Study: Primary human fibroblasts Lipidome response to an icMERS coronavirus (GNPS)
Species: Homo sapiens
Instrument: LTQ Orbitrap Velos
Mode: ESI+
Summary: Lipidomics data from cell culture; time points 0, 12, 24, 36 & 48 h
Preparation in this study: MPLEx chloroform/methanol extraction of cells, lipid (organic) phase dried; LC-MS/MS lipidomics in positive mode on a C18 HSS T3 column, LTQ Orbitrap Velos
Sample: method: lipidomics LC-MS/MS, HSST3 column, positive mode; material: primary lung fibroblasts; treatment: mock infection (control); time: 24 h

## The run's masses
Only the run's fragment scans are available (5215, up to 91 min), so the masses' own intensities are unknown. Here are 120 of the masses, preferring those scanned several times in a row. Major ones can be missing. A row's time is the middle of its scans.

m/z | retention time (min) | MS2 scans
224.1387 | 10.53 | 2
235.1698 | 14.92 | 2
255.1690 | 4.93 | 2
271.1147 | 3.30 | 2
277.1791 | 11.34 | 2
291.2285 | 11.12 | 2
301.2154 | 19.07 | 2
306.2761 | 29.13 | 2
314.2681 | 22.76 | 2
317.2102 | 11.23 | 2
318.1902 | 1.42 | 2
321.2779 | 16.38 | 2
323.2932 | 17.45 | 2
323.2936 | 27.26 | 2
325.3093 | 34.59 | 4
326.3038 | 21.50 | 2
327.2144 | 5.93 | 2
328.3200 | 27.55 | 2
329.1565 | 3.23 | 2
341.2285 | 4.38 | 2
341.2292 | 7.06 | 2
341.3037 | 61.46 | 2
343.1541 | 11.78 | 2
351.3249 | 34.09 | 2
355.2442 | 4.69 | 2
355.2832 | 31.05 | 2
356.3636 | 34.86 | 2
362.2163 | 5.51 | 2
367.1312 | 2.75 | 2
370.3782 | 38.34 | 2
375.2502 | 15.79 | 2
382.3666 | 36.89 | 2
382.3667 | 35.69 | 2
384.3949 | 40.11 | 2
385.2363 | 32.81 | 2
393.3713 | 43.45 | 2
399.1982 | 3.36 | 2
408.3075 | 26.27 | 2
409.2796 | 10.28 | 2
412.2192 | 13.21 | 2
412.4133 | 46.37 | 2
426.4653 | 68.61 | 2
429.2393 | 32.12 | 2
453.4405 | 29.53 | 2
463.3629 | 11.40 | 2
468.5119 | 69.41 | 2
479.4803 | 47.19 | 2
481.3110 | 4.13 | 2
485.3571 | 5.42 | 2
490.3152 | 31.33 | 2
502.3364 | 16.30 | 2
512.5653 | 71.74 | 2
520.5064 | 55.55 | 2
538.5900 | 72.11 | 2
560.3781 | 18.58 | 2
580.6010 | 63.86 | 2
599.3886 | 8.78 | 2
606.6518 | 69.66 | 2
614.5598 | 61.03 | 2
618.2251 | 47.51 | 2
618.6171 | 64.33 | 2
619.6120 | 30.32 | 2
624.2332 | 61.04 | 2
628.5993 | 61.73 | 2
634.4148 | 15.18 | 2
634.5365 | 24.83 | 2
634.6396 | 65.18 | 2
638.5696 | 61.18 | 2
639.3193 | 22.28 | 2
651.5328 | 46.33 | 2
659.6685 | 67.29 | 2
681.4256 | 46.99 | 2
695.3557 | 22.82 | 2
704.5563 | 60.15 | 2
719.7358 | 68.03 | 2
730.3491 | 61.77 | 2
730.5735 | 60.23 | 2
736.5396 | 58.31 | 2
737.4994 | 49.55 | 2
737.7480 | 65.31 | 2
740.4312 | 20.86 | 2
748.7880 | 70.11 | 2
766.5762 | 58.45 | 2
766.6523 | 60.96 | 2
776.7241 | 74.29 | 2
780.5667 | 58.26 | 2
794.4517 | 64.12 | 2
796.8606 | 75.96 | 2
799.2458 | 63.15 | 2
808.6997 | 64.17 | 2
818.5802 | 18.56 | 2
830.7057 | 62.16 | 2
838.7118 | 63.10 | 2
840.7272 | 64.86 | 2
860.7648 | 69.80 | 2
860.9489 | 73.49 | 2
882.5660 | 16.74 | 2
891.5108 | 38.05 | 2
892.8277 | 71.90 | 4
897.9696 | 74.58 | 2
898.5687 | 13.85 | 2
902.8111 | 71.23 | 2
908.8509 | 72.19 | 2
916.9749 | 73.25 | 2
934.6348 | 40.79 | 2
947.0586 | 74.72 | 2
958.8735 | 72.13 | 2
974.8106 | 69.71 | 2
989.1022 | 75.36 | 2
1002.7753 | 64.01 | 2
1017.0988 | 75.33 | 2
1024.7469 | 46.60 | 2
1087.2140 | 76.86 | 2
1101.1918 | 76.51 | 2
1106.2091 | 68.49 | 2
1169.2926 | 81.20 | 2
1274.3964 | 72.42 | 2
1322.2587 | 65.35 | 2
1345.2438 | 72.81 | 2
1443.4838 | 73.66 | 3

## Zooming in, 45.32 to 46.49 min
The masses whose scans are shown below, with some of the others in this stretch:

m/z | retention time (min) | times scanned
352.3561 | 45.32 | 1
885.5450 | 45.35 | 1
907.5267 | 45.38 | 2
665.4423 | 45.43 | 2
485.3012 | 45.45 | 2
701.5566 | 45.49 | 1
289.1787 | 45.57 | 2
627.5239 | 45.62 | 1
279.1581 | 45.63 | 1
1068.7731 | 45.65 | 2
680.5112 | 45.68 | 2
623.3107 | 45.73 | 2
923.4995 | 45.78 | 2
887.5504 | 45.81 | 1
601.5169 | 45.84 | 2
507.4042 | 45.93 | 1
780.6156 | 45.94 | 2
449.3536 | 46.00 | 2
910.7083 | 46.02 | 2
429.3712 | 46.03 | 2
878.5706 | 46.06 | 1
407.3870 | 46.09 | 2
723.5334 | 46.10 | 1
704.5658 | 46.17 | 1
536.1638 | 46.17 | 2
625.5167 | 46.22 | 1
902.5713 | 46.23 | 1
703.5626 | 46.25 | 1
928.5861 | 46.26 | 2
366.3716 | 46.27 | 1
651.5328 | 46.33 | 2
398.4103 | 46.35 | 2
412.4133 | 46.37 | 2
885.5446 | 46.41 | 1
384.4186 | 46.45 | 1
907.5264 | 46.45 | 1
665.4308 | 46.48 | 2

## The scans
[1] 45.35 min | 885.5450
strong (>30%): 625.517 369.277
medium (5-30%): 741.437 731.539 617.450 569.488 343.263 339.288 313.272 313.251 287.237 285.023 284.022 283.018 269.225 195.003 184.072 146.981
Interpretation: Likely formula C47H81O13P ([M+H]+, ion C47H82O13P+).
Peak formulas, by exact mass:
  m/z 269.225 C20H29+
  m/z 285.023 C11H9O9+
  m/z 287.237 C20H31O+
  m/z 313.251 C22H33O+
  m/z 313.272 C19H37O3+
  m/z 339.288 C21H39O3+
  m/z 343.263 C23H35O2+
  m/z 617.450 C34H66O7P+

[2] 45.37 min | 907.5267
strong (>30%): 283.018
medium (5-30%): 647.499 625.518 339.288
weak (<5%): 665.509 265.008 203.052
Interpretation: Appears at about the same time as scan 1, and together they fit one molecule, C47H81O13P, as [M+H]+ there and [M+Na]+ here. That would make the ion C47H81NaO13P+.
Peak formulas, by exact mass:
  m/z 265.008 C6H11NaO8P+
  m/z 283.018 C6H13NaO9P+
  m/z 339.288 C21H39O3+

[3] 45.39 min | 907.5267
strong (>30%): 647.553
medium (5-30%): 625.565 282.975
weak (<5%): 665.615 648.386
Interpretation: Comes out with scan 1, and the two masses fit one molecule, C47H81O13P, as [M+H]+ there and [M+Na]+ here. The ion is then C47H81NaO13P+.

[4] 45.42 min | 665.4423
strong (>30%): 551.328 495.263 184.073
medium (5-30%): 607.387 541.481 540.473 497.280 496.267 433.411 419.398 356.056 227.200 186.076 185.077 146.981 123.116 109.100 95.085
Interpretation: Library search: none. Formula: undetermined. Fragments with one fitting formula: 123.116 C9H15+, 109.100 C8H13+, 95.085 C7H11+.

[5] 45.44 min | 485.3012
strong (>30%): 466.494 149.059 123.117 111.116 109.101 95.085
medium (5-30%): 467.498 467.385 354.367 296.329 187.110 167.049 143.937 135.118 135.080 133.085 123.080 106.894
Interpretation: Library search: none. Formula: undetermined. Fragments with one fitting formula: 123.117 C9H15+, 111.116 C8H15+, 109.101 C8H13+, 95.085 C7H11+.

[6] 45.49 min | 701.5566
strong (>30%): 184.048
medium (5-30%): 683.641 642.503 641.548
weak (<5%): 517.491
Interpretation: Composition C39H78N2O6P+; not identified further. A better scan would help confirm this.

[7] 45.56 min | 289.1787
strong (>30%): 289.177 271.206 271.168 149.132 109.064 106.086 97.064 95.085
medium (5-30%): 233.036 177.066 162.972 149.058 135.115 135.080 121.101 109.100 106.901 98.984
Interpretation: Composition C18H25O3+; not identified further.
Peak formulas, by exact mass:
  m/z 95.085 C7H11+
  m/z 97.064 C6H9O+
  m/z 109.064 C7H9O+
  m/z 109.100 C8H13+
  m/z 121.101 C9H13+
  m/z 135.080 C9H11O+
  m/z 149.132 C11H17+
  m/z 271.168 C18H23O2+ loss of H2O
  m/z 289.177 C18H25O3+ precursor
Possible structures for C18H24O3 [M+H]+ (probability):
  25% CC12CCC3C(CCC4=CC(=O)CCC43C)C1COC2=O
  23% CC12CCC3C(CCC4=CC(=O)CC43C)C1CCC(=O)O2
  5% CC1(C)CCC2C(CCC3=CC(=O)C=CC32C)C1C(=O)O
  47% other

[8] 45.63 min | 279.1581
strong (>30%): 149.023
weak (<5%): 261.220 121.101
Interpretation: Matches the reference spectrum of Dibutyl phthalate. Formula C16H22O4, ion [M+H]+, structure CCCCOC(=O)c1ccccc1C(=O)OCCCC. Stereochemistry is not determined.
Peak formulas, by exact mass:
  m/z 121.101 C9H13+
  m/z 149.023 C8H5O3+

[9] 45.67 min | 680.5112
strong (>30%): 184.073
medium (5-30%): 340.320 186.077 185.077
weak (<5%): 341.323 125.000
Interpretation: Probably PC 28:0, C36H72NO8P, as [M+H]+. What was isolated is the M+2 isotope of that ion.

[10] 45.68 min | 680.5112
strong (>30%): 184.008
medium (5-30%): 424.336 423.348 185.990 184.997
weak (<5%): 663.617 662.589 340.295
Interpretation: Ion formula probably C36H73NO8P+. What was isolated is the M+2 isotope of that ion.

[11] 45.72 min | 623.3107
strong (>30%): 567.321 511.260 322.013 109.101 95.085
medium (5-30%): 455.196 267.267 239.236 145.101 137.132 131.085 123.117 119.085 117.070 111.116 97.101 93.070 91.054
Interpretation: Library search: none. Formula: undetermined. Fragments with one fitting formula: 145.101 C11H13+, 137.132 C10H17+, 131.085 C10H11+, 123.117 C9H15+, 119.085 C9H11+, 117.070 C9H9+, 111.116 C8H15+, 109.101 C8H13+, 97.101 C7H13+, 95.085 C7H11+, 93.070 C7H9+, 91.054 C7H7+. Commonly read as 91.054 (benzyl or tropylium), though other structures fit.

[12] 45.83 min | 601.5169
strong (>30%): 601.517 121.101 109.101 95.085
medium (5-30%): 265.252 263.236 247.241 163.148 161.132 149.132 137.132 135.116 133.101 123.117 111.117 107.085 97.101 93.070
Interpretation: Likely formula C39H70O5 ([M+H-H2O]+, ion C39H69O4+).
Peak formulas, by exact mass:
  m/z 93.070 C7H9+
  m/z 95.085 C7H11+
  m/z 97.101 C7H13+
  m/z 107.085 C8H11+
  m/z 109.101 C8H13+
  m/z 111.117 C8H15+
  m/z 121.101 C9H13+
  m/z 123.117 C9H15+
  m/z 133.101 C10H13+
  m/z 135.116 C10H15+
  m/z 137.132 C10H17+
  m/z 149.132 C11H17+
  m/z 161.132 C12H17+
  m/z 163.148 C12H19+
  m/z 247.241 C18H31+
  m/z 263.236 C18H31O+
  m/z 265.252 C18H33O+
  m/z 601.517 C39H69O4+ precursor

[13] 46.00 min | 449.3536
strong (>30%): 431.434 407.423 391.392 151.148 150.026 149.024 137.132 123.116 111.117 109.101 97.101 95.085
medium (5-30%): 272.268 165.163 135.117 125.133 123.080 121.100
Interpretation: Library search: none. Formula: undetermined. Fragments with one fitting formula: 165.163 C12H21+, 151.148 C11H19+, 137.132 C10H17+, 135.117 C10H15+, 125.133 C9H17+, 123.116 C9H15+, 121.100 C9H13+, 111.117 C8H15+, 109.101 C8H13+, 97.101 C7H13+, 95.085 C7H11+.

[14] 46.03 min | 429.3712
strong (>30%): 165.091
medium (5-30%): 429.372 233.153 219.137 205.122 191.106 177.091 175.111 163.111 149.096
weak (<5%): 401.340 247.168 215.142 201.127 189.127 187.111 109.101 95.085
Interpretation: Composition C29H49O2+; not identified further. Likely class: Prenol lipids.
Peak formulas, by exact mass:
  m/z 95.085 C7H11+
  m/z 149.096 C10H13O+
  m/z 163.111 C11H15O+
  m/z 165.091 C10H13O2+
  m/z 175.111 C12H15O+
  m/z 177.091 C11H13O2+
  m/z 191.106 C12H15O2+
  m/z 201.127 C14H17O+
  m/z 205.122 C13H17O2+
  m/z 219.137 C14H19O2+
  m/z 233.153 C15H21O2+
  m/z 429.372 C29H49O2+ precursor

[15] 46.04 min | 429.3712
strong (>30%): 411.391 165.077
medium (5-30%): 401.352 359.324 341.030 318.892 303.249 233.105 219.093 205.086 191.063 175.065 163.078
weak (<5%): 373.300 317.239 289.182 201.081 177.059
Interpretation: Composition C29H49O2+; not identified further. A better scan would help confirm this. Some main peaks are unassigned, so the spectrum may be mixed.

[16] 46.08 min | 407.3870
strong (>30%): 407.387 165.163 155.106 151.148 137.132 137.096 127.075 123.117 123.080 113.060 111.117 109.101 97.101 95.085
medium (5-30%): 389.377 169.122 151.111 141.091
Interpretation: Composition C27H51O2+; not identified further.
Peak formulas, by exact mass:
  m/z 95.085 C7H11+
  m/z 97.101 C7H13+
  m/z 109.101 C8H13+
  m/z 111.117 C8H15+
  m/z 113.060 C6H9O2+
  m/z 123.080 C8H11O+
  m/z 123.117 C9H15+
  m/z 127.075 C7H11O2+
  m/z 137.096 C9H13O+
  m/z 137.132 C10H17+
  m/z 141.091 C8H13O2+
  m/z 151.111 C10H15O+
  m/z 151.148 C11H19+
  m/z 155.106 C9H15O2+
  m/z 165.163 C12H21+
  m/z 169.122 C10H17O2+
  m/z 389.377 C27H49O+ loss of H2O
  m/z 407.387 C27H51O2+ precursor

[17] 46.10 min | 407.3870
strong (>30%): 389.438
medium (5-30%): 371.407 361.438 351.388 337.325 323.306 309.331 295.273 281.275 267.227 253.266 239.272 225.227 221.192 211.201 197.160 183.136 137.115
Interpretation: Composition C27H51O2+; not identified further. A better scan would help confirm this. Some main peaks are unassigned, so the spectrum may be mixed.

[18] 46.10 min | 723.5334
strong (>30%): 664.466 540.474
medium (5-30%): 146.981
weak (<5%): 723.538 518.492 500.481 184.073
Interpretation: [M+Na]+ of SM 34:2;O2, C39H77N2O6P.
Peak formulas, by exact mass:
  m/z 146.981 C2H5NaO4P+
  m/z 664.466 C36H68NNaO6P+ loss of C3H9N
  m/z 723.538 C39H77N2NaO6P+ precursor

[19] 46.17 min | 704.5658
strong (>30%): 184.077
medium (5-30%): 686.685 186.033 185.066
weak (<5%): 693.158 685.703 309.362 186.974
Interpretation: Ion formula probably C38H79N3O6P+.

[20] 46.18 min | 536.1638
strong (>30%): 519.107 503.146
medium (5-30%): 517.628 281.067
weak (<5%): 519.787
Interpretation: Reads as siloxane background ion. A better scan would help confirm this.

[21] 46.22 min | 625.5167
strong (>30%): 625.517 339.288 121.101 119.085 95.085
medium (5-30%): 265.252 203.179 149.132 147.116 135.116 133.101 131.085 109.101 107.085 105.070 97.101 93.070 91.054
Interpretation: Likely formula C41H70O5 ([M+H-H2O]+, ion C41H69O4+). Likely class: Glycerolipids.
Peak formulas, by exact mass:
  m/z 91.054 C7H7+
  m/z 93.070 C7H9+
  m/z 95.085 C7H11+
  m/z 97.101 C7H13+
  m/z 105.070 C8H9+
  m/z 107.085 C8H11+
  m/z 109.101 C8H13+
  m/z 119.085 C9H11+
  m/z 121.101 C9H13+
  m/z 131.085 C10H11+
  m/z 133.101 C10H13+
  m/z 135.116 C10H15+
  m/z 147.116 C11H15+
  m/z 149.132 C11H17+
  m/z 203.179 C15H23+
  m/z 265.252 C18H33O+
  m/z 339.288 C21H39O3+
  m/z 625.517 C41H69O4+ precursor

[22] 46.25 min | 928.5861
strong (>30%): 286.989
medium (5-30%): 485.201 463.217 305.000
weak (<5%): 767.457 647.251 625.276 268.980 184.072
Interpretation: Tentatively the lipid PI 40:6 (C49H83O13P, [M+NH4]+). A better scan would help confirm this.

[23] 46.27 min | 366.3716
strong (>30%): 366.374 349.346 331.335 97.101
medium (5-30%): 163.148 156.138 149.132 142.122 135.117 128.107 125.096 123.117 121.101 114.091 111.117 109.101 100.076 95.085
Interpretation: Likely formula C24H47NO ([M+H]+, ion C24H48NO+).
Peak formulas, by exact mass:
  m/z 95.085 C7H11+
  m/z 97.101 C7H13+
  m/z 100.076 C5H10NO+
  m/z 109.101 C8H13+
  m/z 111.117 C8H15+
  m/z 114.091 C6H12NO+
  m/z 121.101 C9H13+
  m/z 123.117 C9H15+
  m/z 125.096 C8H13O+
  m/z 128.107 C7H14NO+
  m/z 135.117 C10H15+
  m/z 142.122 C8H16NO+
  m/z 149.132 C11H17+
  m/z 156.138 C9H18NO+
  m/z 163.148 C12H19+
  m/z 331.335 C24H43+ loss of H2O + NH3
  m/z 349.346 C24H45O+ loss of NH3
  m/z 366.374 C24H48NO+ precursor

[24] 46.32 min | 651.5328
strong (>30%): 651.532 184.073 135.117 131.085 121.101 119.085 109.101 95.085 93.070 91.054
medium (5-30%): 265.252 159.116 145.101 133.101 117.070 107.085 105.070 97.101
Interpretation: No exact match. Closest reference: DG 36:6 ([M+H-H2O]+ 595.4721), shifted by +56.0626 (+C4H8). Ion formula C43H71O4+. The scaffold is a hypothesis.
Peak formulas, by exact mass:
  m/z 91.054 C7H7+
  m/z 93.070 C7H9+
  m/z 95.085 C7H11+
  m/z 97.101 C7H13+
  m/z 105.070 C8H9+
  m/z 107.085 C8H11+
  m/z 109.101 C8H13+
  m/z 117.070 C9H9+
  m/z 119.085 C9H11+
  m/z 121.101 C9H13+
  m/z 131.085 C10H11+
  m/z 133.101 C10H13+
  m/z 135.117 C10H15+
  m/z 145.101 C11H13+
  m/z 159.116 C12H15+
  m/z 651.532 C43H71O4+ precursor

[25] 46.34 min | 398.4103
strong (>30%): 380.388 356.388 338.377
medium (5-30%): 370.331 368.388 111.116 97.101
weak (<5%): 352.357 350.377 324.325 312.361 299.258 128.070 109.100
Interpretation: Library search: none. Formula: undetermined. Fragments with one fitting formula: 111.116 C8H15+, 97.101 C7H13+.

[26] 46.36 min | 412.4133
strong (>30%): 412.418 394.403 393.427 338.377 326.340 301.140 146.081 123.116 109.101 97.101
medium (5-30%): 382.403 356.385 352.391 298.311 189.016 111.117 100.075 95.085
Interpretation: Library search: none. Formula: undetermined. Precursor loses H2O to 394.403, CH2O to 382.403. Fragments with one fitting formula: 146.081 C6H12NO3+, 123.116 C9H15+, 111.117 C8H15+, 109.101 C8H13+, 100.075 C5H10NO+, 97.101 C7H13+, 95.085 C7H11+.

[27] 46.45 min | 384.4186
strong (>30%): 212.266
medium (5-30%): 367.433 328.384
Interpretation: Ion formula probably C25H54NO+. Some main peaks are unassigned, so the spectrum may be mixed.

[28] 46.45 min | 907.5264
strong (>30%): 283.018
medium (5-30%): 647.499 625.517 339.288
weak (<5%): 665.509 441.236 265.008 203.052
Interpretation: Likely formula C47H81O13P ([M+Na]+, ion C47H81NaO13P+).
Peak formulas, by exact mass:
  m/z 265.008 C6H11NaO8P+
  m/z 283.018 C6H13NaO9P+
  m/z 339.288 C21H39O3+

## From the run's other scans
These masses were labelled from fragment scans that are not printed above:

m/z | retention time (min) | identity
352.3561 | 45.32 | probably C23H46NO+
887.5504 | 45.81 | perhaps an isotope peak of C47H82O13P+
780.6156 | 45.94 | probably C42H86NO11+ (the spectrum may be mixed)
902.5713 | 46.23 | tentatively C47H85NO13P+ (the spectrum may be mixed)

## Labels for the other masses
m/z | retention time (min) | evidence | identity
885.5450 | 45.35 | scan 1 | probably C47H81O13P [M+H]+
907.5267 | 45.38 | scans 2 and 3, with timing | probably [M+Na]+ of the molecule that gives 885.5450 (C47H81O13P)
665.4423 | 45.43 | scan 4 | unknown
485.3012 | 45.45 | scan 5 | unknown
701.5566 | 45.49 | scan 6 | probably C39H78N2O6P+
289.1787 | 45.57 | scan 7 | C18H25O3+
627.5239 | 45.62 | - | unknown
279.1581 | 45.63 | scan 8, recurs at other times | putatively Dibutyl phthalate or an isomer, C16H22O4 [M+H]+, usually a lab contaminant (perhaps background, or a peak's tail)
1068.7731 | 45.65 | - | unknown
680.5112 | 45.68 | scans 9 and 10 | perhaps an isotope peak of C36H73NO8P+
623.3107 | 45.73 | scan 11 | unknown
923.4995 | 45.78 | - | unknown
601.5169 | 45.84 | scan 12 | probably C39H70O5 [M+H-H2O]+
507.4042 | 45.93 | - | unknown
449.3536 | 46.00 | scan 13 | unknown
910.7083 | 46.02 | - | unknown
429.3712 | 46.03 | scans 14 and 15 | C29H49O2+
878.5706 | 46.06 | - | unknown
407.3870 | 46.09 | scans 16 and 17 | C27H51O2+
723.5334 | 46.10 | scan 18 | SM 34:2;O2, C39H77N2O6P [M+Na]+
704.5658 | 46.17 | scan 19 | tentatively C38H79N3O6P+
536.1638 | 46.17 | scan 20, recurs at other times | probably a siloxane background ion (perhaps background, or a peak's tail)
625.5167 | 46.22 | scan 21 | probably C41H70O5 [M+H-H2O]+
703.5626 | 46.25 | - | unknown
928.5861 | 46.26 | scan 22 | tentatively PI 40:6, C49H83O13P [M+NH4]+
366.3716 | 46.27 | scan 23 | probably C24H47NO [M+H]+
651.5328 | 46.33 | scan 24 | C43H71O4+
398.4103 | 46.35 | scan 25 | unknown
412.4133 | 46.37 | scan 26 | unknown
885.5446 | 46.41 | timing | probably [M+H]+ of the molecule that gives 907.5264 (C47H81O13P)
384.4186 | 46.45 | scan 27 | tentatively C25H54NO+ (the spectrum may be mixed)
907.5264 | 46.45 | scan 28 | probably C47H81O13P [M+Na]+
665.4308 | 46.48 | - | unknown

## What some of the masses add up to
- At 45.35 min, 2 masses probably come from one molecule, C47H81O13P: 885.5450 [M+H]+ and 907.5267 [M+Na]+.
- At 46.45 min, 2 masses probably come from one molecule, C47H81O13P: 907.5264 [M+Na]+ and 885.5446 [M+H]+.